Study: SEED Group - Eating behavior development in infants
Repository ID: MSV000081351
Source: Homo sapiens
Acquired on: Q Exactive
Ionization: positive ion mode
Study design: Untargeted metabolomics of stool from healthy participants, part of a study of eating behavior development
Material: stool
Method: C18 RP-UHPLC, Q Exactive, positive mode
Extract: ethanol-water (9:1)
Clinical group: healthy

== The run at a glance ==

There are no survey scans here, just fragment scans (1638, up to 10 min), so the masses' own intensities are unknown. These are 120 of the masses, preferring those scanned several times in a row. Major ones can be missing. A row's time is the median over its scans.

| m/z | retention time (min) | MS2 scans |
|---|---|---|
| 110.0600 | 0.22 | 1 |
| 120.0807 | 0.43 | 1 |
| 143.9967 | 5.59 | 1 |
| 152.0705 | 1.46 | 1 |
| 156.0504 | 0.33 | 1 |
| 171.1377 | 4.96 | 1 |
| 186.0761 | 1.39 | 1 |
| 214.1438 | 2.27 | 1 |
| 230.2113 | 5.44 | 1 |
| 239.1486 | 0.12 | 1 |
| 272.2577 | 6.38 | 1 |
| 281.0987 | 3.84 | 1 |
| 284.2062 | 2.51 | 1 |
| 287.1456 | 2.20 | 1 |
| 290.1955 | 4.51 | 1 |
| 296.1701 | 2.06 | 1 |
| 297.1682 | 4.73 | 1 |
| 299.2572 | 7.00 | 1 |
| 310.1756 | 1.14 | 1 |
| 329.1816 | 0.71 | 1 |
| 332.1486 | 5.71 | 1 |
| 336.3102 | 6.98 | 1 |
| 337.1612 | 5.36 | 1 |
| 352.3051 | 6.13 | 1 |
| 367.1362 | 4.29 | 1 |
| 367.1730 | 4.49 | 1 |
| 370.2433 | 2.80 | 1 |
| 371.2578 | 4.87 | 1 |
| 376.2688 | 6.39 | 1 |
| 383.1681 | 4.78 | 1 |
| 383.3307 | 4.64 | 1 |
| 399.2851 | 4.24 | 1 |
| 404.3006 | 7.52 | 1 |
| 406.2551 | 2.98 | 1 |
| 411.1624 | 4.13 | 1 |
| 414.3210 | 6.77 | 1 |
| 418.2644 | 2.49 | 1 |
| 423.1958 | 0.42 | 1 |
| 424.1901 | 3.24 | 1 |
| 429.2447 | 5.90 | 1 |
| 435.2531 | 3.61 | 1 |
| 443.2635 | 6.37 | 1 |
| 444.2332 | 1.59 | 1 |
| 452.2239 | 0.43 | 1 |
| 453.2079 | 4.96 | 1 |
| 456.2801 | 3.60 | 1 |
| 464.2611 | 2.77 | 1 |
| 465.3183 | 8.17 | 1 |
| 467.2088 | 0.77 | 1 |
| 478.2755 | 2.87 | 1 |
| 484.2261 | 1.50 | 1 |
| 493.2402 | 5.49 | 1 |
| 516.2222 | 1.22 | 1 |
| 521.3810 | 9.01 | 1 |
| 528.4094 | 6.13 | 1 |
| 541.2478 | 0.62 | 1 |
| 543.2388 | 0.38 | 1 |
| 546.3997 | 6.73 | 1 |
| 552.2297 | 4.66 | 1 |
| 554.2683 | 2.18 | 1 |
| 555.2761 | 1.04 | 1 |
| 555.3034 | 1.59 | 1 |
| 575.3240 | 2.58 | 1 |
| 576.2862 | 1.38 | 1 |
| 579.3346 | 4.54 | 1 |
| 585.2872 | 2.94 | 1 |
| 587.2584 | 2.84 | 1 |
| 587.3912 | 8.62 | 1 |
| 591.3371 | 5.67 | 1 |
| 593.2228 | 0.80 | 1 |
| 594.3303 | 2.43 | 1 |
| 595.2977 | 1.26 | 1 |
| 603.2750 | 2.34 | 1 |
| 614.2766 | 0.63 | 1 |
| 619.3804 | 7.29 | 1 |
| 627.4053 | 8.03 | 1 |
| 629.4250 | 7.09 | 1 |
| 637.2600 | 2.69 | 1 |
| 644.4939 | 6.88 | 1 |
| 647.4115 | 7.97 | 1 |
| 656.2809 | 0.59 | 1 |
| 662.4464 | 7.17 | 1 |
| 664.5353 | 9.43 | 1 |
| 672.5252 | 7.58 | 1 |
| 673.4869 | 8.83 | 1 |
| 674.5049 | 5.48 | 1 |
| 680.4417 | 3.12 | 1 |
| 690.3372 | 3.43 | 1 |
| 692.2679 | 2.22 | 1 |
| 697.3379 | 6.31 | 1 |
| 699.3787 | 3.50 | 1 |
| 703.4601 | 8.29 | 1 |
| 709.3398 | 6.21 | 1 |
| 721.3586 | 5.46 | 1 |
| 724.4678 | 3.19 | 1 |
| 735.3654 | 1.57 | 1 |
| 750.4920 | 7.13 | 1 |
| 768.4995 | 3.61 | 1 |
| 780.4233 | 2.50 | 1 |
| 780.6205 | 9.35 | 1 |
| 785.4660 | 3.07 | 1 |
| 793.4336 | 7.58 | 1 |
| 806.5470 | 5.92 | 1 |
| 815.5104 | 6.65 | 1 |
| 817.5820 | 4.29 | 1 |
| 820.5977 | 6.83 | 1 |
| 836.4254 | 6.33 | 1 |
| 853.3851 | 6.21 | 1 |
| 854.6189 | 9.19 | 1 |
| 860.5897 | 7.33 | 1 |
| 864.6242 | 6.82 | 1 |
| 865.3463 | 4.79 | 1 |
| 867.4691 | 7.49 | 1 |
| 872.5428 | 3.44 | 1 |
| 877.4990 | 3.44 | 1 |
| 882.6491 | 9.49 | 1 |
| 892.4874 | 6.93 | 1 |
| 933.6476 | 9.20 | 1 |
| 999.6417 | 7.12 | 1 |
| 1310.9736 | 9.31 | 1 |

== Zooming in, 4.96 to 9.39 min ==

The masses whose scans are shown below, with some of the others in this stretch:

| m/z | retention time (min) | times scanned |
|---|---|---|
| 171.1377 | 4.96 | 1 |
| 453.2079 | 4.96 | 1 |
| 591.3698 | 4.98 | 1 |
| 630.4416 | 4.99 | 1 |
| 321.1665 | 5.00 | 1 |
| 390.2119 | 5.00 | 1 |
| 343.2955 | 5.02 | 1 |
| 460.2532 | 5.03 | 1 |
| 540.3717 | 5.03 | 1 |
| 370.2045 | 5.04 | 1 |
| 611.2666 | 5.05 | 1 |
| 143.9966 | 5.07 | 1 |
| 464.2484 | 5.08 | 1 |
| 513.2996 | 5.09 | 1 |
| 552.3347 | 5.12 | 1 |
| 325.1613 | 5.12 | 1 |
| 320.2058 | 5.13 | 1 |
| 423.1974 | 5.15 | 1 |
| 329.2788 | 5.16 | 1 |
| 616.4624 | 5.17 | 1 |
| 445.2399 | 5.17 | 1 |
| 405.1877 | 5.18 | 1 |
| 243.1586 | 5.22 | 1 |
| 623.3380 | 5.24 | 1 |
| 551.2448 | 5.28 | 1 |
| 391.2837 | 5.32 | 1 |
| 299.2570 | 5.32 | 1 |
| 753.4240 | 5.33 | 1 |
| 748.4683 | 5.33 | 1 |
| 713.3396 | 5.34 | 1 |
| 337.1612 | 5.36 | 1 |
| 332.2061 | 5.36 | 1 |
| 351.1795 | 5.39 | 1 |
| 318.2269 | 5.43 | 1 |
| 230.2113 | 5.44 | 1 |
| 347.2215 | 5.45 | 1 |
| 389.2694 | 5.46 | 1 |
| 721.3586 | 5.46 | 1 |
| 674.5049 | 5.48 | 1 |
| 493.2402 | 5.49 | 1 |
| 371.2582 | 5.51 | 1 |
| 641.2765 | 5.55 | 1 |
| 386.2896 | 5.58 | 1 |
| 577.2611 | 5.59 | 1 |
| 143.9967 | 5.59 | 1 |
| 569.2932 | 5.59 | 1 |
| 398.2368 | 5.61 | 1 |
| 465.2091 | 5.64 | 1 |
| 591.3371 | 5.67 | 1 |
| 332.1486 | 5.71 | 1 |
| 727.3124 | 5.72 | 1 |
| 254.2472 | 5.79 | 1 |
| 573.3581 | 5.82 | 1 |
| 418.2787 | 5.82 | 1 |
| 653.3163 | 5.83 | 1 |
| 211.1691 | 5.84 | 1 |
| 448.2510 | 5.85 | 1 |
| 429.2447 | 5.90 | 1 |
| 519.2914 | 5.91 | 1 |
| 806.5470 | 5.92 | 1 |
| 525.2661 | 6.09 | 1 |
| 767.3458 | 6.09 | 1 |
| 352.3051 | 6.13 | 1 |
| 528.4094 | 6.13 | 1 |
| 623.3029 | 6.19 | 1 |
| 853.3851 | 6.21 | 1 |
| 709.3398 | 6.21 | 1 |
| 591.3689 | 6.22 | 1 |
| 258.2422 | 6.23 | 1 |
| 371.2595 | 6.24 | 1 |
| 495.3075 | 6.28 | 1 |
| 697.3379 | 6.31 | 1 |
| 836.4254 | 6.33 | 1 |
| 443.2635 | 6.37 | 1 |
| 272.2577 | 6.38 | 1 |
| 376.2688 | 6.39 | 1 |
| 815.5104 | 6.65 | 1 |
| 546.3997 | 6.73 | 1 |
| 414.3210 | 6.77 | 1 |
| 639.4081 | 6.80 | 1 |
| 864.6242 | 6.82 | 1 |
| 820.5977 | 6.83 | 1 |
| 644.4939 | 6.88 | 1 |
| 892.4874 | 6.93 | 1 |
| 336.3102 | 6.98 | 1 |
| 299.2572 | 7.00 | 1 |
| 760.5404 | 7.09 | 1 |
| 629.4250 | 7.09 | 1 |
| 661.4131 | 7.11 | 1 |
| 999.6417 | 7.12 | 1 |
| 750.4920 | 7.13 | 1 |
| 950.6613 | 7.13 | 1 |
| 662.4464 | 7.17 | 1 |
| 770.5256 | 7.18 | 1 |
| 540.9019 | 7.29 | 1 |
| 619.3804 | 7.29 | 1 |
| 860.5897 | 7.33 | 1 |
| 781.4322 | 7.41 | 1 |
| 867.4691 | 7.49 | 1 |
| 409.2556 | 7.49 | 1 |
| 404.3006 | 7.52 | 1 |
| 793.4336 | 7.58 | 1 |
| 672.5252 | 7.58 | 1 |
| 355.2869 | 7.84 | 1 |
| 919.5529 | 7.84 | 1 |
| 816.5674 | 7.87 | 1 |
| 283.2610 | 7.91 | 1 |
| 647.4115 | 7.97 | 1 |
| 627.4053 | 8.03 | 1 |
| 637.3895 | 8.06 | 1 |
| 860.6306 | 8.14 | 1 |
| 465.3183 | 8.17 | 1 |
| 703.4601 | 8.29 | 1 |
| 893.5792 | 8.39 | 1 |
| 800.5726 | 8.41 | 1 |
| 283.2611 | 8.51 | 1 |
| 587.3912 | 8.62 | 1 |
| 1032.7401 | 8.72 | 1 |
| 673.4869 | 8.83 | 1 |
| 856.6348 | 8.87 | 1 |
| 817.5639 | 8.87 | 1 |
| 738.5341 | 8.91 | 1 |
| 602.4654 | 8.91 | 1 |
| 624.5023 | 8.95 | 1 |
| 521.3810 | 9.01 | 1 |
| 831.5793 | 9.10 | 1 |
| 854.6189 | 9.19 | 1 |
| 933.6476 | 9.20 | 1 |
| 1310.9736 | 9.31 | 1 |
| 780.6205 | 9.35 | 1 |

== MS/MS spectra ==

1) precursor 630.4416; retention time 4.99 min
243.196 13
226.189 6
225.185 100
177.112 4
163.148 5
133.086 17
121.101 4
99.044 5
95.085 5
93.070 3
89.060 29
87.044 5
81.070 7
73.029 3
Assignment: Likely formula C30H60O12 ([M+NH4]+, ion C30H64NO12+). Likely class: Fatty Acyls.
Fragment ions:
- m/z 81.070 C6H9+
- m/z 87.044 C4H7O2+
- m/z 89.060 C4H9O2+
- m/z 95.085 C7H11+
- m/z 99.044 C5H7O2+
- m/z 121.101 C9H13+
- m/z 163.148 C12H19+
- m/z 177.112 C8H17O4+
- m/z 225.185 C14H25O2+
- m/z 243.196 C14H27O3+

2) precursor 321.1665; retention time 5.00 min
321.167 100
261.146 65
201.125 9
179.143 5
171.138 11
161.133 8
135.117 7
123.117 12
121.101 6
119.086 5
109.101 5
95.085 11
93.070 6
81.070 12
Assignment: Likely formula C16H26O5 ([M+Na]+, ion C16H26NaO5+).
Fragment ions:
- m/z 81.070 C6H9+
- m/z 93.070 C7H9+
- m/z 95.085 C7H11+
- m/z 109.101 C8H13+
- m/z 119.086 C9H11+
- m/z 121.101 C9H13+
- m/z 123.117 C9H15+
- m/z 135.117 C10H15+
- m/z 161.133 C12H17+
- m/z 171.138 C10H19O2+
- m/z 179.143 C12H19O+
- m/z 201.125 C12H18NaO+
- m/z 261.146 C14H22NaO3+ (loss of C2H4O2)
- m/z 321.167 precursor

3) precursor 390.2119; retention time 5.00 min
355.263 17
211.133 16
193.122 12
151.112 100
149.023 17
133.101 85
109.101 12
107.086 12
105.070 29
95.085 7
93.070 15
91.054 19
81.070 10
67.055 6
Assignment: Likely formula C18H28O8 ([M+NH4]+, ion C18H32NO8+). Likely class: Carboxylic acids and derivatives.
Fragment ions:
- m/z 67.055 C5H7+
- m/z 81.070 C6H9+
- m/z 91.054 C7H7+
- m/z 93.070 C7H9+
- m/z 95.085 C7H11+
- m/z 105.070 C8H9+
- m/z 107.086 C8H11+
- m/z 109.101 C8H13+
- m/z 149.023 C8H5O3+
- m/z 151.112 C10H15O+
- m/z 193.122 C12H17O2+
- m/z 211.133 C12H19O3+

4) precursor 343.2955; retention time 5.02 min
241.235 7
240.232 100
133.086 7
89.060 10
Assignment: Composition C19H39N2O3+; not identified further.
Fragment ions:
- m/z 240.232 C15H30NO+

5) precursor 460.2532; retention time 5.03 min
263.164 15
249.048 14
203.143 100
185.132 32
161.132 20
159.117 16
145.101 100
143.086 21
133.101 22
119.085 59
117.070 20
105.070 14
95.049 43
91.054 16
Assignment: Likely formula C22H34O9 ([M+NH4]+, ion C22H38NO9+).
Fragment ions:
- m/z 91.054 C7H7+
- m/z 95.049 C6H7O+
- m/z 105.070 C8H9+
- m/z 117.070 C9H9+
- m/z 119.085 C9H11+
- m/z 143.086 C11H11+
- m/z 145.101 C11H13+
- m/z 159.117 C12H15+
- m/z 161.132 C12H17+
- m/z 185.132 C14H17+
- m/z 203.143 C14H19O+
- m/z 249.048 C8H11NO8+•
- m/z 263.164 C16H23O3+

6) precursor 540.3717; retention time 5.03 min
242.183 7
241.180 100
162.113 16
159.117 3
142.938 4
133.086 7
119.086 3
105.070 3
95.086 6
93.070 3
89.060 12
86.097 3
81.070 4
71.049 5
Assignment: Likely formula C26H50O10 ([M+NH4]+, ion C26H54NO10+).
Fragment ions:
- m/z 71.049 C4H7O+
- m/z 81.070 C6H9+
- m/z 89.060 C4H9O2+
- m/z 95.086 C7H11+
- m/z 162.113 C7H16NO3+
- m/z 241.180 C14H25O3+

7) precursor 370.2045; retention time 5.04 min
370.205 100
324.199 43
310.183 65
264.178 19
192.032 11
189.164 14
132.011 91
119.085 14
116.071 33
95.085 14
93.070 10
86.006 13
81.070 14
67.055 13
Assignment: Likely formula C19H31NO4S ([M+H]+, ion C19H32NO4S+). Likely class: Carboxylic acids and derivatives.
Fragment ions:
- m/z 67.055 C5H7+
- m/z 81.070 C6H9+
- m/z 86.006 C3H4NS+
- m/z 93.070 C7H9+
- m/z 95.085 C7H11+
- m/z 116.071 C5H10NO2+
- m/z 119.085 C9H11+
- m/z 132.011 C4H6NO2S+
- m/z 189.164 C14H21+
- m/z 192.032 C6H10NO4S+
- m/z 264.178 C16H26NS+
- m/z 310.183 C17H28NO2S+ (loss of C2H4O2)
- m/z 324.199 C18H30NO2S+ (loss of CH2O2)
- m/z 370.205 precursor

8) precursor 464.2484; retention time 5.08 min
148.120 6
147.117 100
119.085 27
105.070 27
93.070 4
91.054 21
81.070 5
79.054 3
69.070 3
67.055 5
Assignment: Likely formula C21H34O10 ([M+NH4]+, ion C21H38NO10+). Likely class: Carboxylic acids and derivatives.
Fragment ions:
- m/z 67.055 C5H7+
- m/z 81.070 C6H9+
- m/z 91.054 C7H7+
- m/z 105.070 C8H9+
- m/z 119.085 C9H11+
- m/z 147.117 C11H15+

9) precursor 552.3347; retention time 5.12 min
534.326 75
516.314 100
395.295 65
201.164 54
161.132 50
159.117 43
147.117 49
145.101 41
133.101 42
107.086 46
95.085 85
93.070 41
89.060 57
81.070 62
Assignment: Composition C30H50NO6S+; not identified further. Likely class: Steroids and steroid derivatives.
Fragment ions:
- m/z 81.070 C6H9+
- m/z 93.070 C7H9+
- m/z 95.085 C7H11+
- m/z 107.086 C8H11+
- m/z 145.101 C11H13+
- m/z 147.117 C11H15+
- m/z 159.117 C12H15+
- m/z 161.132 C12H17+
- m/z 201.164 C15H21+
- m/z 395.295 C27H39O2+
- m/z 516.314 C30H46NO4S+ (loss of 2 H2O)
- m/z 534.326 C30H48NO5S+ (loss of H2O)

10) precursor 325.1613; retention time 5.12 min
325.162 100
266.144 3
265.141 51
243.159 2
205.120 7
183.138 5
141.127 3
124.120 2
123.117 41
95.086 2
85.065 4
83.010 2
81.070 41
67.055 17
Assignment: Likely formula C15H26O6 ([M+Na]+, ion C15H26NaO6+). Likely class: Carboxylic acids and derivatives.
Fragment ions:
- m/z 67.055 C5H7+
- m/z 81.070 C6H9+
- m/z 85.065 C5H9O+
- m/z 123.117 C9H15+
- m/z 141.127 C9H17O+
- m/z 183.138 C11H19O2+
- m/z 205.120 C11H18NaO2+
- m/z 243.159 C13H23O4+ (loss of C2H3NaO2)
- m/z 265.141 C13H22NaO4+ (loss of C2H4O2)
- m/z 325.162 precursor
Candidates for C15H26O6 [M+Na]+, with the chance of each:
- 5% (3,6-diacetyloxy-2,4-dimethylheptyl) acetate, CC(=O)OCC(C)C(OC(C)=O)C(C)CC(C)OC(C)=O
- 4% [(3R,4S,6R)-4,6-diacetyloxy-7-methyloctan-3-yl] acetate, CCC(OC(C)=O)C(CC(OC(C)=O)C(C)C)OC(C)=O
- 3% CCCCCC(OC(C)=O)C(CCOC(C)=O)OC(C)=O (in silico)
- 88% other

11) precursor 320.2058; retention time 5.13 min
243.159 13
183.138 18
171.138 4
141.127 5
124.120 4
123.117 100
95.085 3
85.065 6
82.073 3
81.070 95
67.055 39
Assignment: Appears at about the same time as scan 10, and together they fit one molecule, C15H26O6, as [M+Na]+ there and [M+NH4]+ here. So this ion is probably C15H30NO6+.
Fragment ions:
- m/z 67.055 C5H7+
- m/z 81.070 C6H9+
- m/z 85.065 C5H9O+
- m/z 123.117 C9H15+
- m/z 141.127 C9H17O+
- m/z 183.138 C11H19O2+
- m/z 243.159 C13H23O4+ (loss of C2H7NO2)
Candidates for C15H26O6 [M+NH4]+, with the chance of each:
- 32% 2,2-bis(acetyloxymethyl)heptyl acetate, CCCCCC(COC(C)=O)(COC(C)=O)COC(C)=O
- 4% (6,7-diacetyloxy-5-ethylheptyl) acetate, CCC(CCCCOC(C)=O)C(COC(C)=O)OC(C)=O
- 4% CCCCCCC(OC(C)=O)C(COC(C)=O)OC(C)=O (in silico)
- 60% other

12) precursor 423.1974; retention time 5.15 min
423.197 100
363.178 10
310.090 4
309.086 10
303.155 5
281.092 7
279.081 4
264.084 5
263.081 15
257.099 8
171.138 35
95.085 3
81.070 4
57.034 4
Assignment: Likely formula C20H32O8 ([M+Na]+, ion C20H32NaO8+).
Fragment ions:
- m/z 57.034 C3H5O+
- m/z 81.070 C6H9+
- m/z 95.085 C7H11+
- m/z 171.138 C10H19O2+
- m/z 257.099 C10H18NaO6+
- m/z 363.178 C18H28NaO6+ (loss of C2H4O2)
- m/z 423.197 precursor

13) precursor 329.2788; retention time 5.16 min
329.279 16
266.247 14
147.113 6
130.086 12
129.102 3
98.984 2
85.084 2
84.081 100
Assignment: Level 2: Lauroyl Lysine | C18H36N2O3 | [M+H]+ | CCCCCCCCCCCC(=O)NCCCCC(N)C(=O)O Could also be Lys-C12:0.
Fragment ions:
- m/z 84.081 C5H10N+
- m/z 129.102 C6H13N2O+
- m/z 130.086 C6H12NO2+
- m/z 147.113 C6H15N2O2+
- m/z 266.247 C17H32NO+ (loss of CH5NO2)
- m/z 329.279 precursor

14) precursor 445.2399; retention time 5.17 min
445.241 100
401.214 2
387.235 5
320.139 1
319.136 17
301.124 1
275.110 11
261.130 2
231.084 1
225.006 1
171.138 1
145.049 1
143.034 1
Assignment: Likely formula C20H38O9 ([M+Na]+, ion C20H38NaO9+). Likely class: Carboxylic acids and derivatives.
Fragment ions:
- m/z 143.034 C6H7O4+
- m/z 145.049 C6H9O4+
- m/z 171.138 C10H19O2+
- m/z 231.084 C8H16NaO6+
- m/z 261.130 C10H22NaO6+
- m/z 275.110 C10H20NaO7+
- m/z 319.136 C12H24NaO8+
- m/z 387.235 C18H36NaO7+ (loss of C2H2O2)
- m/z 401.214 C18H34NaO8+ (loss of C2H4O)
- m/z 445.241 precursor
Candidates for C20H38O9 [M+Na]+, with the chance of each:
- 49% CCCCCCCC(=O)OCCOCCOCCOCCOCCOCC(=O)O
- 22% CCCCC(CC)C(=O)OCCOCCOCCOCCOCCOCC(=O)O
- 29% other

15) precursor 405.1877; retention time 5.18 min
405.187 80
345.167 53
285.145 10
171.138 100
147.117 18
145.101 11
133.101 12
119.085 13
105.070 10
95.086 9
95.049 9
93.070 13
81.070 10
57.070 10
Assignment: Likely formula C20H30O7 ([M+Na]+, ion C20H30NaO7+).
Fragment ions:
- m/z 57.070 C4H9+
- m/z 81.070 C6H9+
- m/z 93.070 C7H9+
- m/z 95.049 C6H7O+
- m/z 95.086 C7H11+
- m/z 105.070 C8H9+
- m/z 119.085 C9H11+
- m/z 145.101 C11H13+
- m/z 147.117 C11H15+
- m/z 171.138 C10H19O2+
- m/z 285.145 C16H22NaO3+
- m/z 345.167 C18H26NaO5+ (loss of C2H4O2)
- m/z 405.187 precursor
Candidates for C20H30O7 [M+Na]+, with the chance of each:
- 10% C=CCCCC(OC(C)=O)C1OCC(C(=C)C)C(OC(C)=O)C1OC(C)=O
- 90% other

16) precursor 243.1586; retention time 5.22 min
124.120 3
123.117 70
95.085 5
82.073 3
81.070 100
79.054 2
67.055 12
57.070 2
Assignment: Likely formula C13H22O4 ([M+H]+, ion C13H23O4+).
Fragment ions:
- m/z 67.055 C5H7+
- m/z 81.070 C6H9+
- m/z 95.085 C7H11+
- m/z 123.117 C9H15+

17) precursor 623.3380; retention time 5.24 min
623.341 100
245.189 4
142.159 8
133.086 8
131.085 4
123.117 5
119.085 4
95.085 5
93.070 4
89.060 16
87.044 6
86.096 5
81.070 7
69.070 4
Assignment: Low-mass fragments fit 142.159 C9H20N+, 131.085 C10H11+, 123.117 C9H15+, 119.085 C9H11+, 95.085 C7H11+, 93.070 C7H9+, 89.060 C4H9O2+, 87.044 C4H7O2+, 86.096 C5H12N+, 81.070 C6H9+, 69.070 C5H9+. Commonly read as 89.060 (polyethylene glycol unit), 86.096 (leucine or isoleucine immonium), though other structures fit. Ranked ion formulas (unconfirmed): C28H51N2O13+ 0.39. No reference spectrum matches.

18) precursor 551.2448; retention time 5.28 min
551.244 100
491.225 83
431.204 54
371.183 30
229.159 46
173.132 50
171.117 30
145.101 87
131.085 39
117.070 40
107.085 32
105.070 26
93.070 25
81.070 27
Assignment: Likely formula C26H40O11 ([M+Na]+, ion C26H40NaO11+).
Fragment ions:
- m/z 81.070 C6H9+
- m/z 93.070 C7H9+
- m/z 105.070 C8H9+
- m/z 107.085 C8H11+
- m/z 117.070 C9H9+
- m/z 131.085 C10H11+
- m/z 145.101 C11H13+
- m/z 171.117 C13H15+
- m/z 173.132 C13H17+
- m/z 229.159 C16H21O+
- m/z 371.183 C20H28NaO5+
- m/z 431.204 C22H32NaO7+
- m/z 491.225 C24H36NaO9+ (loss of C2H4O2)
- m/z 551.244 precursor

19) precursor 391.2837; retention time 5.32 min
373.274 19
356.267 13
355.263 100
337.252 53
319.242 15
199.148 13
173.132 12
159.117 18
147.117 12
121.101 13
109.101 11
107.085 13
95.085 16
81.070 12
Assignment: Likely formula C24H38O4 ([M+H]+, ion C24H39O4+). Likely class: Steroids and steroid derivatives.
Fragment ions:
- m/z 81.070 C6H9+
- m/z 95.085 C7H11+
- m/z 107.085 C8H11+
- m/z 109.101 C8H13+
- m/z 121.101 C9H13+
- m/z 147.117 C11H15+
- m/z 159.117 C12H15+
- m/z 173.132 C13H17+
- m/z 199.148 C15H19+
- m/z 319.242 C24H31+
- m/z 337.252 C24H33O+ (loss of 3 H2O)
- m/z 355.263 C24H35O2+ (loss of 2 H2O)
- m/z 373.274 C24H37O3+ (loss of H2O)
Candidates for C24H38O4 [M+H]+, with the chance of each:
- 9% CC(CCC(=O)O)C1CCC2C3CC(=O)C4CC(O)CCC4(C)C3CCC12C
- 5% 3beta,7beta-Dihydroxychol-5-en-24-oic Acid, CC(CCC(=O)O)C1CCC2C3C(O)C=C4CC(O)CCC4(C)C3CCC12C
- 86% other

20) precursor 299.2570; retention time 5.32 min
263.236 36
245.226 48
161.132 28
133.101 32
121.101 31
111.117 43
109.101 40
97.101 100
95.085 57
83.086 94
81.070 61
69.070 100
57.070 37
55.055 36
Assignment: Composition C18H35O3+; not identified further.
Fragment ions:
- m/z 55.055 C4H7+
- m/z 57.070 C4H9+
- m/z 69.070 C5H9+
- m/z 81.070 C6H9+
- m/z 83.086 C6H11+
- m/z 95.085 C7H11+
- m/z 97.101 C7H13+
- m/z 109.101 C8H13+
- m/z 111.117 C8H15+
- m/z 121.101 C9H13+
- m/z 161.132 C12H17+
- m/z 245.226 C18H29+ (loss of 3 H2O)
- m/z 263.236 C18H31O+ (loss of 2 H2O)

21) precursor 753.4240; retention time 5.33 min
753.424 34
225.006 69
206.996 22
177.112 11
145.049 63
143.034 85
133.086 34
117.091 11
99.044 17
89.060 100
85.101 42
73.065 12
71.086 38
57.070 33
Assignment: Likely formula C34H66O16 ([M+Na]+, ion C34H66NaO16+). Likely class: Carboxylic acids and derivatives. This ion alone may not settle the call.
Fragment ions:
- m/z 57.070 C4H9+
- m/z 71.086 C5H11+
- m/z 73.065 C4H9O+
- m/z 85.101 C6H13+
- m/z 89.060 C4H9O2+
- m/z 99.044 C5H7O2+
- m/z 117.091 C6H13O2+
- m/z 143.034 C6H7O4+
- m/z 145.049 C6H9O4+
- m/z 177.112 C8H17O4+
- m/z 753.424 precursor

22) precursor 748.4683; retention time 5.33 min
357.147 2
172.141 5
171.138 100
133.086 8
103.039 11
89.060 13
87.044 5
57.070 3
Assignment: Elutes with scan 21, and together they fit one molecule, C34H66O16, as [M+Na]+ there and [M+NH4]+ here. The ion is then C34H70NO16+.
Fragment ions:
- m/z 87.044 C4H7O2+
- m/z 89.060 C4H9O2+
- m/z 103.039 C4H7O3+
- m/z 171.138 C10H19O2+
Candidates for C34H66O16 [M+NH4]+, with the chance of each:
- 46% CCCCCCCC(=O)OCCOCCOCCOCCOCCOCCOCCOCCOCCOCCOCCOCCOCC(=O)O
- 54% other

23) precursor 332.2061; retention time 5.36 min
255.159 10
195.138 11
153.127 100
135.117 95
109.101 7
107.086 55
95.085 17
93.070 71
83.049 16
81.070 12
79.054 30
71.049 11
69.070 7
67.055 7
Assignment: Likely formula C16H26O6 ([M+NH4]+, ion C16H30NO6+).
Fragment ions:
- m/z 67.055 C5H7+
- m/z 69.070 C5H9+
- m/z 71.049 C4H7O+
- m/z 79.054 C6H7+
- m/z 81.070 C6H9+
- m/z 83.049 C5H7O+
- m/z 93.070 C7H9+
- m/z 95.085 C7H11+
- m/z 107.086 C8H11+
- m/z 109.101 C8H13+
- m/z 135.117 C10H15+
- m/z 153.127 C10H17O+
- m/z 195.138 C12H19O2+
- m/z 255.159 C14H23O4+ (loss of C2H7NO2)

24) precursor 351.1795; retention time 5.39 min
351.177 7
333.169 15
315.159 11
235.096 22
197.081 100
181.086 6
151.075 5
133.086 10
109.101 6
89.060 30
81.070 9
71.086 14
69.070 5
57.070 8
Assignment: Composition C19H27O6+; not identified further.
Fragment ions:
- m/z 57.070 C4H9+
- m/z 69.070 C5H9+
- m/z 71.086 C5H11+
- m/z 81.070 C6H9+
- m/z 89.060 C4H9O2+
- m/z 109.101 C8H13+
- m/z 151.075 C9H11O2+
- m/z 181.086 C10H13O3+
- m/z 197.081 C10H13O4+
- m/z 235.096 C13H15O4+
- m/z 315.159 C19H23O4+ (loss of 2 H2O)
- m/z 333.169 C19H25O5+ (loss of H2O)
- m/z 351.177 precursor

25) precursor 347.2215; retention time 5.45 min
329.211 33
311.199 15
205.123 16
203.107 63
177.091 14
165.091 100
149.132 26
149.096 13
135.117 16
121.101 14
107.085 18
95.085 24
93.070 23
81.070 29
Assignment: Composition C21H31O4+; not identified further.
Fragment ions:
- m/z 81.070 C6H9+
- m/z 93.070 C7H9+
- m/z 95.085 C7H11+
- m/z 107.085 C8H11+
- m/z 121.101 C9H13+
- m/z 135.117 C10H15+
- m/z 149.096 C10H13O+
- m/z 149.132 C11H17+
- m/z 165.091 C10H13O2+
- m/z 177.091 C11H13O2+
- m/z 203.107 C13H15O2+
- m/z 205.123 C13H17O2+
- m/z 329.211 C21H29O3+ (loss of H2O)

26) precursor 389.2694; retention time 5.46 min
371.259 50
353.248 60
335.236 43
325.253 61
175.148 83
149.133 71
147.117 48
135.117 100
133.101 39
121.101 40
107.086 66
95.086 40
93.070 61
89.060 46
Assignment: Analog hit: Deoxycholic acid | CC(CCC(=O)O)C1CCC2C3CCC4CC(O)CCC4(C)C3CC(O)C12C | [M+H-H2O]+ | delta +13.9793 | +O -H2. 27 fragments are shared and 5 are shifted. That gives C24H37O4+. The scaffold is a hypothesis.
Fragment ions:
- m/z 93.070 C7H9+
- m/z 95.086 C7H11+
- m/z 107.086 C8H11+
- m/z 121.101 C9H13+
- m/z 135.117 C10H15+
- m/z 147.117 C11H15+
- m/z 149.133 C11H17+
- m/z 175.148 C13H19+
- m/z 325.253 C23H33O+ (loss of CH2O2 + H2O)
- m/z 335.236 C24H31O+ (loss of 3 H2O)
- m/z 353.248 C24H33O2+ (loss of 2 H2O)

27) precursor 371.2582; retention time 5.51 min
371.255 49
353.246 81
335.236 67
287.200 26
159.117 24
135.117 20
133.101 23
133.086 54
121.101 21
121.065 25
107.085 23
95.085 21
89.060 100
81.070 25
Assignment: Likely formula C24H38O5 ([M+H-2H2O]+, ion C24H35O3+). Likely class: Steroids and steroid derivatives.
Fragment ions:
- m/z 81.070 C6H9+
- m/z 95.085 C7H11+
- m/z 107.085 C8H11+
- m/z 121.065 C8H9O+
- m/z 121.101 C9H13+
- m/z 135.117 C10H15+
- m/z 159.117 C12H15+
- m/z 287.200 C19H27O2+ (loss of C5H8O)
- m/z 335.236 C24H31O+ (loss of 2 H2O)
- m/z 353.246 C24H33O2+ (loss of H2O)
- m/z 371.255 precursor

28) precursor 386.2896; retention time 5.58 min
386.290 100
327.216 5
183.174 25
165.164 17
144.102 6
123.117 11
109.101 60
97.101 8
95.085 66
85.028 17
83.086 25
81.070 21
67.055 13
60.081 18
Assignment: Composition C21H40NO5+; not identified further.
Fragment ions:
- m/z 60.081 C3H10N+
- m/z 67.055 C5H7+
- m/z 81.070 C6H9+
- m/z 83.086 C6H11+
- m/z 85.028 C4H5O2+
- m/z 95.085 C7H11+
- m/z 97.101 C7H13+
- m/z 109.101 C8H13+
- m/z 123.117 C9H15+
- m/z 144.102 C7H14NO2+
- m/z 165.164 C12H21+
- m/z 183.174 C12H23O+
- m/z 327.216 C18H31O5+ (loss of C3H9N)
- m/z 386.290 precursor

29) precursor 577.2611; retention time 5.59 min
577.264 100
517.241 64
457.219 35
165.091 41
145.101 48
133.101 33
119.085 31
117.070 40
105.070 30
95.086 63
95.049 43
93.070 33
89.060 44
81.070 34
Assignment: Likely formula C28H42O11 ([M+Na]+, ion C28H42NaO11+).
Fragment ions:
- m/z 81.070 C6H9+
- m/z 89.060 C4H9O2+
- m/z 93.070 C7H9+
- m/z 95.049 C6H7O+
- m/z 95.086 C7H11+
- m/z 105.070 C8H9+
- m/z 117.070 C9H9+
- m/z 119.085 C9H11+
- m/z 145.101 C11H13+
- m/z 165.091 C10H13O2+
- m/z 457.219 C24H34NaO7+
- m/z 517.241 C26H38NaO9+ (loss of C2H4O2)
- m/z 577.264 precursor

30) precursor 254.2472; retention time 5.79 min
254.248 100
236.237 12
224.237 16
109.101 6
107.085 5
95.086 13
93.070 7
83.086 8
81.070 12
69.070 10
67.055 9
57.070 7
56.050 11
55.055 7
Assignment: Composition C16H32NO+; not identified further.
Fragment ions:
- m/z 55.055 C4H7+
- m/z 56.050 C3H6N+
- m/z 57.070 C4H9+
- m/z 67.055 C5H7+
- m/z 69.070 C5H9+
- m/z 81.070 C6H9+
- m/z 83.086 C6H11+
- m/z 93.070 C7H9+
- m/z 95.086 C7H11+
- m/z 107.085 C8H11+
- m/z 109.101 C8H13+
- m/z 224.237 C15H30N+ (loss of CH2O)
- m/z 236.237 C16H30N+ (loss of H2O)
- m/z 254.248 precursor

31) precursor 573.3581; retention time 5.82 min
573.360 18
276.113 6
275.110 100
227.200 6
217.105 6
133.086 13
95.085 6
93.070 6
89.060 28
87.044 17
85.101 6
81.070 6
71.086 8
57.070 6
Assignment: Low-mass fragments fit 95.085 C7H11+, 93.070 C7H9+, 89.060 C4H9O2+, 87.044 C4H7O2+, 85.101 C6H13+, 81.070 C6H9+, 71.086 C5H11+, 57.070 C4H9+. Commonly read as 89.060 (polyethylene glycol unit), though other structures fit. No formula scored well. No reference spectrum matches.

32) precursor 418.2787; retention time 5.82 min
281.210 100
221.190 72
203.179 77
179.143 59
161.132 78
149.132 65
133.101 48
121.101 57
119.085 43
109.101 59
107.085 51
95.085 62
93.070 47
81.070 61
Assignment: Likely formula C21H36O7 ([M+NH4]+, ion C21H40NO7+).
Fragment ions:
- m/z 81.070 C6H9+
- m/z 93.070 C7H9+
- m/z 95.085 C7H11+
- m/z 107.085 C8H11+
- m/z 109.101 C8H13+
- m/z 119.085 C9H11+
- m/z 121.101 C9H13+
- m/z 149.132 C11H17+
- m/z 161.132 C12H17+
- m/z 179.143 C12H19O+
- m/z 203.179 C15H23+
- m/z 221.190 C15H25O+
- m/z 281.210 C17H29O3+

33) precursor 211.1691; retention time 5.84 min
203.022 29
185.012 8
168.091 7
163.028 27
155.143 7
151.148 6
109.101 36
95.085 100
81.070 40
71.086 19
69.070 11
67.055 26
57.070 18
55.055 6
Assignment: Composition C13H23O2+; not identified further.
Fragment ions:
- m/z 55.055 C4H7+
- m/z 57.070 C4H9+
- m/z 67.055 C5H7+
- m/z 69.070 C5H9+
- m/z 71.086 C5H11+
- m/z 81.070 C6H9+
- m/z 95.085 C7H11+
- m/z 109.101 C8H13+
- m/z 151.148 C11H19+ (loss of C2H4O2)
- m/z 155.143 C10H19O+ (loss of C3H4O)

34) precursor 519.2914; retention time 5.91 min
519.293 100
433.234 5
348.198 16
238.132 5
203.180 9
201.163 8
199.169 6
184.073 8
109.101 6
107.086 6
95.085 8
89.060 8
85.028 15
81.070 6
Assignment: Low-mass fragments fit 109.101 C8H13+, 107.086 C8H11+, 95.085 C7H11+, 89.060 C4H9O2+, 85.028 C4H5O2+, 81.070 C6H9+. Commonly read as 89.060 (polyethylene glycol unit), though other structures fit. No formula scored well. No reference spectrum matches.

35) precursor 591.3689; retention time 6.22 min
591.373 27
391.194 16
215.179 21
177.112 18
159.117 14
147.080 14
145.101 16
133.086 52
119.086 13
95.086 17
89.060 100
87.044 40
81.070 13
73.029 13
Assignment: Best ion formula, uncertain: C28H56NaO11+. This ion alone may not settle the call.
Fragment ions:
- m/z 73.029 C3H5O2+
- m/z 81.070 C6H9+
- m/z 87.044 C4H7O2+
- m/z 89.060 C4H9O2+
- m/z 95.086 C7H11+
- m/z 119.086 C9H11+
- m/z 145.101 C11H13+
- m/z 147.080 C10H11O+
- m/z 159.117 C12H15+
- m/z 177.112 C8H17O4+
- m/z 215.179 C16H23+
- m/z 391.194 C16H32NaO9+
- m/z 591.373 precursor

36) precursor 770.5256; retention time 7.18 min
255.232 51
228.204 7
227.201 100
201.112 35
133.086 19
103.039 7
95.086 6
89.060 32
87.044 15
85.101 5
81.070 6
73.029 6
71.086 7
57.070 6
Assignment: Best ion formula, uncertain: C38H76NO14+. This ion alone may not settle the call.
Fragment ions:
- m/z 57.070 C4H9+
- m/z 71.086 C5H11+
- m/z 73.029 C3H5O2+
- m/z 81.070 C6H9+
- m/z 85.101 C6H13+
- m/z 87.044 C4H7O2+
- m/z 89.060 C4H9O2+
- m/z 95.086 C7H11+
- m/z 103.039 C4H7O3+
- m/z 201.112 C10H17O4+
- m/z 227.201 C14H27O2+
- m/z 255.232 C16H31O2+

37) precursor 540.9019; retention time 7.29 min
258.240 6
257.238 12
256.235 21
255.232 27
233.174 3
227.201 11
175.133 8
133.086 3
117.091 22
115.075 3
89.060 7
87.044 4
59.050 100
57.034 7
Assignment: Low-mass fragments fit 117.091 C6H13O2+, 89.060 C4H9O2+, 59.050 C3H7O+, 57.034 C3H5O+. No formula scored well. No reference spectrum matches.

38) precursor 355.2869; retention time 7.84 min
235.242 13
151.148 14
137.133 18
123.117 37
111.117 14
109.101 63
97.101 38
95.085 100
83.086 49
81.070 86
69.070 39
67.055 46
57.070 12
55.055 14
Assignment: Low-mass fragments fit 151.148 C11H19+, 137.133 C10H17+, 123.117 C9H15+, 111.117 C8H15+, 109.101 C8H13+, 97.101 C7H13+, 95.085 C7H11+, 83.086 C6H11+, 81.070 C6H9+, 69.070 C5H9+, 67.055 C5H7+, 57.070 C4H9+, 55.055 C4H7+. No formula scored well. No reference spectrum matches.

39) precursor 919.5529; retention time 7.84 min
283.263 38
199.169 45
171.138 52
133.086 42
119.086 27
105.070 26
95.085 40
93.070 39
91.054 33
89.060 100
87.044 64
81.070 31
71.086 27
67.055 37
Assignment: Low-mass fragments fit 171.138 C10H19O2+, 119.086 C9H11+, 105.070 C8H9+, 95.085 C7H11+, 93.070 C7H9+, 91.054 C7H7+, 89.060 C4H9O2+, 87.044 C4H7O2+, 81.070 C6H9+, 71.086 C5H11+, 67.055 C5H7+. Commonly read as 91.054 (benzyl or tropylium), 89.060 (polyethylene glycol unit), though other structures fit. No formula scored well. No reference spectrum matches.

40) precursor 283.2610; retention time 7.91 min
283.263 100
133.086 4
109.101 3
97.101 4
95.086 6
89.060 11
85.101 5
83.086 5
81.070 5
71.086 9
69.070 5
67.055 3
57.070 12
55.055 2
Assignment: Low-mass fragments fit 83.086 C6H11+, 81.070 C6H9+, 71.086 C5H11+, 69.070 C5H9+, 67.055 C5H7+, 57.070 C4H9+, 55.055 C4H7+. No formula scored well. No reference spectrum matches.

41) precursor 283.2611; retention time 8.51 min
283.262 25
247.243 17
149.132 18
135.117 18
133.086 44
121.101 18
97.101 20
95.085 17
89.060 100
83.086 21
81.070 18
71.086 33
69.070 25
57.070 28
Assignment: Low-mass fragments fit 95.085 C7H11+, 83.086 C6H11+, 81.070 C6H9+, 71.086 C5H11+, 69.070 C5H9+, 57.070 C4H9+. No formula scored well. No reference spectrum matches.

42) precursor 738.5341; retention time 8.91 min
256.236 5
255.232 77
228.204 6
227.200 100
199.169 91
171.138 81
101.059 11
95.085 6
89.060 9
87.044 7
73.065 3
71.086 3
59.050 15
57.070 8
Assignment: Best ion formula, uncertain: C38H76NO12+.
Fragment ions:
- m/z 57.070 C4H9+
- m/z 59.050 C3H7O+
- m/z 87.044 C4H7O2+
- m/z 89.060 C4H9O2+
- m/z 95.085 C7H11+
- m/z 101.059 C5H9O2+
- m/z 171.138 C10H19O2+
- m/z 199.169 C12H23O2+
- m/z 227.200 C14H27O2+
- m/z 255.232 C16H31O2+

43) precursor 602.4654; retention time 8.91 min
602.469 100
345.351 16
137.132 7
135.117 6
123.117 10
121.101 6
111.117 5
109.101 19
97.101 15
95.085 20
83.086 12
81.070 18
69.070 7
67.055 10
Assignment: Low-mass fragments fit 137.132 C10H17+, 135.117 C10H15+, 123.117 C9H15+, 121.101 C9H13+, 111.117 C8H15+, 109.101 C8H13+, 97.101 C7H13+, 95.085 C7H11+, 83.086 C6H11+, 81.070 C6H9+, 69.070 C5H9+, 67.055 C5H7+. No formula scored well. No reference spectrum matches.

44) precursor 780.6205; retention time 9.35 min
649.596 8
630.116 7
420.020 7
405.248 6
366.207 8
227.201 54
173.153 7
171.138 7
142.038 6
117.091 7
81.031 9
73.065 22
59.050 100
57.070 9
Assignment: Low-mass fragments fit 171.138 C10H19O2+, 117.091 C6H13O2+, 73.065 C4H9O+, 59.050 C3H7O+, 57.070 C4H9+. No formula scored well. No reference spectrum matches.

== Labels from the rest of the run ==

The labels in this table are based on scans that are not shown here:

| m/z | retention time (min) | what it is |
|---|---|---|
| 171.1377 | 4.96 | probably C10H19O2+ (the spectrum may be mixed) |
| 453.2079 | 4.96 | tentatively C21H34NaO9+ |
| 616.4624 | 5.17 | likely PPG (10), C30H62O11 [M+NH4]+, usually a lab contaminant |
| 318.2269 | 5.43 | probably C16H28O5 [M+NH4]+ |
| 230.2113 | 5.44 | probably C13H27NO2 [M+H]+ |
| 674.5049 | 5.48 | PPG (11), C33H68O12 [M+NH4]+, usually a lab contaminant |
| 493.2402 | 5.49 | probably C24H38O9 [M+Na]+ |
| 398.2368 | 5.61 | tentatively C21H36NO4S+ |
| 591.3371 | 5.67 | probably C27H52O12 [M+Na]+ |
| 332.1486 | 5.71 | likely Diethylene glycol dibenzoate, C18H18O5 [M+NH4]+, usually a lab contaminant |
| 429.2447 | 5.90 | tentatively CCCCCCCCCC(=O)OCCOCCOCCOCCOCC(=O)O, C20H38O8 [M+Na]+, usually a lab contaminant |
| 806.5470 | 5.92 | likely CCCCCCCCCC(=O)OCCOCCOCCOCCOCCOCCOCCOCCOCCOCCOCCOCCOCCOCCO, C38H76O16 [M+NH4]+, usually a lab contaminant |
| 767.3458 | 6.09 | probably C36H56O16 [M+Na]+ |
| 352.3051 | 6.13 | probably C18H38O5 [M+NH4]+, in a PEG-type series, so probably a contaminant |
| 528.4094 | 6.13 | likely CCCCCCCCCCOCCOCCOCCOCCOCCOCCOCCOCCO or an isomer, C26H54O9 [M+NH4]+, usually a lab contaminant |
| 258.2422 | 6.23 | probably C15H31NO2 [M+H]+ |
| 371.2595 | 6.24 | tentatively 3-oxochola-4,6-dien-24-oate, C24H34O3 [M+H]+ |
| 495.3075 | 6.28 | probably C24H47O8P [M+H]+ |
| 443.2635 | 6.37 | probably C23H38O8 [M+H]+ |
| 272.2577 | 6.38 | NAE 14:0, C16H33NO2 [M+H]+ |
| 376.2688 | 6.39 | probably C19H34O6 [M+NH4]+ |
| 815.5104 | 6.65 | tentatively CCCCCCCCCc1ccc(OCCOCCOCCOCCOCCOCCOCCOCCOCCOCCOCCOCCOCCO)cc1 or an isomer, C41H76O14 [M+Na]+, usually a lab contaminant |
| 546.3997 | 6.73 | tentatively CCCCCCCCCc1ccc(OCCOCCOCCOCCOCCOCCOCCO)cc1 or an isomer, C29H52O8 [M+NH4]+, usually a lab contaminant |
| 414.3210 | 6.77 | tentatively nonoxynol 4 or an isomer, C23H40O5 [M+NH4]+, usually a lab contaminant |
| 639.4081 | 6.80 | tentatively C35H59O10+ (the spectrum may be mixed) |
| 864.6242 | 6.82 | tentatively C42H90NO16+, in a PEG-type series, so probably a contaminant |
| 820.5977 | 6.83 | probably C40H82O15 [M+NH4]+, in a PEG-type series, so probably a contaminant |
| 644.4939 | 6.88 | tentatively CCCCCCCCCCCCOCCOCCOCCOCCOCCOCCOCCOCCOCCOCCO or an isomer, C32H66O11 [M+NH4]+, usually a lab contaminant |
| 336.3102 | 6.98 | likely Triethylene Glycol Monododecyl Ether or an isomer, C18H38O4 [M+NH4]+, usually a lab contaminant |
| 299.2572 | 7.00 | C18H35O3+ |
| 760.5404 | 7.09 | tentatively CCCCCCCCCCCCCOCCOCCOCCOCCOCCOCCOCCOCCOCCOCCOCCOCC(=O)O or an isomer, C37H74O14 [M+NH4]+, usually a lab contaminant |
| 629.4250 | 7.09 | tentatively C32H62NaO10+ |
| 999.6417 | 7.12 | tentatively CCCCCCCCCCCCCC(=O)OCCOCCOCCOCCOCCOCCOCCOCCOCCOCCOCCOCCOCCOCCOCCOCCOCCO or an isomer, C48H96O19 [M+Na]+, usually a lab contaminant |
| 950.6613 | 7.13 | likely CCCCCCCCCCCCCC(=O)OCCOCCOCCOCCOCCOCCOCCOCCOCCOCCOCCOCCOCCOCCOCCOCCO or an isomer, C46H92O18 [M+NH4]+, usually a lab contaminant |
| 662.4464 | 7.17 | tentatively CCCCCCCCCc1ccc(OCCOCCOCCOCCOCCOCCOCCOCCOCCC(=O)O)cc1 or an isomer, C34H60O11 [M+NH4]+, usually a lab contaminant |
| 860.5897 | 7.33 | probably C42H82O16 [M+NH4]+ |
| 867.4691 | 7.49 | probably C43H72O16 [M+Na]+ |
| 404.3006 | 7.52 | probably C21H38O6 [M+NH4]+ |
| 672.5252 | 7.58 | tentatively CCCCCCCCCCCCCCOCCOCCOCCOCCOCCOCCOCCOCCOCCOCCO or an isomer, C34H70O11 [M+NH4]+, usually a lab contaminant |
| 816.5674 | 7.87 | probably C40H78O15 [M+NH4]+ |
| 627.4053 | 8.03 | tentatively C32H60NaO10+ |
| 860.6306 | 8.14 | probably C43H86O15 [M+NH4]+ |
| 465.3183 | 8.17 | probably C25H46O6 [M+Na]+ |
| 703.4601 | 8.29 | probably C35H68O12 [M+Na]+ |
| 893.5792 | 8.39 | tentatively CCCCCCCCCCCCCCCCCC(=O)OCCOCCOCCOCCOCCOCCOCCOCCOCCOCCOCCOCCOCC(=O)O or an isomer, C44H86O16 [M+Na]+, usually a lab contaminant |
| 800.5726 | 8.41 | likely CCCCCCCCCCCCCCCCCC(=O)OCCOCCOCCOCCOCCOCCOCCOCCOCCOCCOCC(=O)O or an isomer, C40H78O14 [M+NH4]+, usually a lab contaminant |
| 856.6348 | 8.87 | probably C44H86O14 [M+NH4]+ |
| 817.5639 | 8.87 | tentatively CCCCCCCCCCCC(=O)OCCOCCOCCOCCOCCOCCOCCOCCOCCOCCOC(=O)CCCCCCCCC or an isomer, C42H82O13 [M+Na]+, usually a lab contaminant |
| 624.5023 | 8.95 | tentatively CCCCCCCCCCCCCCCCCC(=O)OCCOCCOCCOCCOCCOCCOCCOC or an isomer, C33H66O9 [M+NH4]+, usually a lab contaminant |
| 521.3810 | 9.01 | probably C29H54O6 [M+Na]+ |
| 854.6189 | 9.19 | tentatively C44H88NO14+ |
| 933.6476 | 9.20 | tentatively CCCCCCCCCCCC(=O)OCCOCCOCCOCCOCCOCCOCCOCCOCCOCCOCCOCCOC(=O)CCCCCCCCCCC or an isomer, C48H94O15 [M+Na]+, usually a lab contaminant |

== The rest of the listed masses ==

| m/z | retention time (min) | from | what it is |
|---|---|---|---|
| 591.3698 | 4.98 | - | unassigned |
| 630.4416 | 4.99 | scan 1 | probably C30H60O12 [M+NH4]+ |
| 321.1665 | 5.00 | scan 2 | probably C16H26O5 [M+Na]+ |
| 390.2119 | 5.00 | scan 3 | probably C18H28O8 [M+NH4]+ |
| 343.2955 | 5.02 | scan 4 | C19H39N2O3+ |
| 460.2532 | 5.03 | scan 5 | probably C22H34O9 [M+NH4]+ |
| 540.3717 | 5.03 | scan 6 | probably C26H50O10 [M+NH4]+ |
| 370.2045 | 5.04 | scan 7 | probably C19H31NO4S [M+H]+ |
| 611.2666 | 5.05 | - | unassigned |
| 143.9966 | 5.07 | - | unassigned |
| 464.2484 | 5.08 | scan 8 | probably C21H34O10 [M+NH4]+ |
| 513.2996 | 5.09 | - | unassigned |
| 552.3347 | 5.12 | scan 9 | C30H50NO6S+ |
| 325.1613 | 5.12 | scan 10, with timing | probably [M+Na]+ of the molecule that gives 320.2058 (C15H26O6) |
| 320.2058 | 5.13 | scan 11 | probably C15H26O6 [M+NH4]+ |
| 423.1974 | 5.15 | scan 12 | probably C20H32O8 [M+Na]+ |
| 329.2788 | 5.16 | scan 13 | putatively Lauroyl Lysine or an isomer, C18H36N2O3 [M+H]+ |
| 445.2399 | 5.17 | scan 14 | probably C20H38O9 [M+Na]+ |
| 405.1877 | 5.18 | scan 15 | probably C20H30O7 [M+Na]+ |
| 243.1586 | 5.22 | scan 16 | probably C13H22O4 [M+H]+ |
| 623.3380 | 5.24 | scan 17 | unassigned |
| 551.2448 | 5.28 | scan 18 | probably C26H40O11 [M+Na]+ |
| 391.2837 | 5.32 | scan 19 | probably C24H38O4 [M+H]+ |
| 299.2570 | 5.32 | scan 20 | C18H35O3+ |
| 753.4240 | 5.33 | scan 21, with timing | probably [M+Na]+ of the molecule that gives 748.4683 (C34H66O16) |
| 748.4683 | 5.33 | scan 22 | probably C34H66O16 [M+NH4]+ |
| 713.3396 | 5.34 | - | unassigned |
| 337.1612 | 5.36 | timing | probably [M+Na]+ of the molecule that gives 332.2061 (C16H26O6) |
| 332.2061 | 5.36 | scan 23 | probably C16H26O6 [M+NH4]+ |
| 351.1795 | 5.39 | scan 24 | C19H27O6+ |
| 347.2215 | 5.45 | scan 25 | C21H31O4+ |
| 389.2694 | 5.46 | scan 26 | C24H37O4+ |
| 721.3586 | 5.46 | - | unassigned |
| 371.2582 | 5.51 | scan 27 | probably C24H38O5 [M+H-2H2O]+ |
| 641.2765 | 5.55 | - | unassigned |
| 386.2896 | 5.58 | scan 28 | C21H40NO5+ |
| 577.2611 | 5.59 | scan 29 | probably C28H42O11 [M+Na]+ |
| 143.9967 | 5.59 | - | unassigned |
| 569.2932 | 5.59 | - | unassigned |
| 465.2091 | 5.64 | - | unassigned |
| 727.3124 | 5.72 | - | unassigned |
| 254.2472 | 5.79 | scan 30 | C16H32NO+ |
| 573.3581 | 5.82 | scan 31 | unassigned |
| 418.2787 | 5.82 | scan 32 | probably C21H36O7 [M+NH4]+ |
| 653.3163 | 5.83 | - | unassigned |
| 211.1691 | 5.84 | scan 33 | C13H23O2+ |
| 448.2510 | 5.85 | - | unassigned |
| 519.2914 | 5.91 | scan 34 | unassigned |
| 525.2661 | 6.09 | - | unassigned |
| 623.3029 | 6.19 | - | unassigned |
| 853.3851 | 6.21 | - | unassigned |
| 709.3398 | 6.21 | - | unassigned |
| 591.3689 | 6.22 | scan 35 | tentatively C28H56NaO11+ |
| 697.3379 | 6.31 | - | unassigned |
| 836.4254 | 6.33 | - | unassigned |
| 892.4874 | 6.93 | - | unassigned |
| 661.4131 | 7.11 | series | likely an ethoxylated polymer, in a series 44.026 Da apart in neutral mass |
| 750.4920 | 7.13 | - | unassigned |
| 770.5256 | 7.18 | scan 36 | tentatively C38H76NO14+ |
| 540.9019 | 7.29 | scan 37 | unassigned |
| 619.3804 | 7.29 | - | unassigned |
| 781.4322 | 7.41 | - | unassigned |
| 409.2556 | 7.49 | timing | probably [M+Na]+ of the molecule that gives 404.3006 (C21H38O6) |
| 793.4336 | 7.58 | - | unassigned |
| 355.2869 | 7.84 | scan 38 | unassigned |
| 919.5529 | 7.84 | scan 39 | unassigned |
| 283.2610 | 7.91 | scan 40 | unassigned |
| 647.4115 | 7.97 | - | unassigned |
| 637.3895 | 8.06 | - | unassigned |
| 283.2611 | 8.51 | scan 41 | unassigned |
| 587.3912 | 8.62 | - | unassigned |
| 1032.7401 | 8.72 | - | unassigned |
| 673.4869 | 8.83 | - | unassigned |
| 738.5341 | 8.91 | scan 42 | tentatively C38H76NO12+ |
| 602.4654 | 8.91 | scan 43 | unassigned |
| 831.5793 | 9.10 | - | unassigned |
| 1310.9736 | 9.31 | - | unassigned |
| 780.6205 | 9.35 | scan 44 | unassigned |

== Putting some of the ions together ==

- At 5.13 min, 2 masses probably come from one molecule, C15H26O6: 320.2058 [M+NH4]+ and 325.1613 [M+Na]+.
- At 5.33 min, 2 masses probably come from one molecule, C34H66O16: 748.4683 [M+NH4]+ and 753.4240 [M+Na]+.
- At 5.36 min, 2 masses probably come from one molecule, C16H26O6: 332.2061 [M+NH4]+ and 337.1612 [M+Na]+.
- At 7.52 min, 2 masses probably come from one molecule, C21H38O6: 404.3006 [M+NH4]+ and 409.2556 [M+Na]+.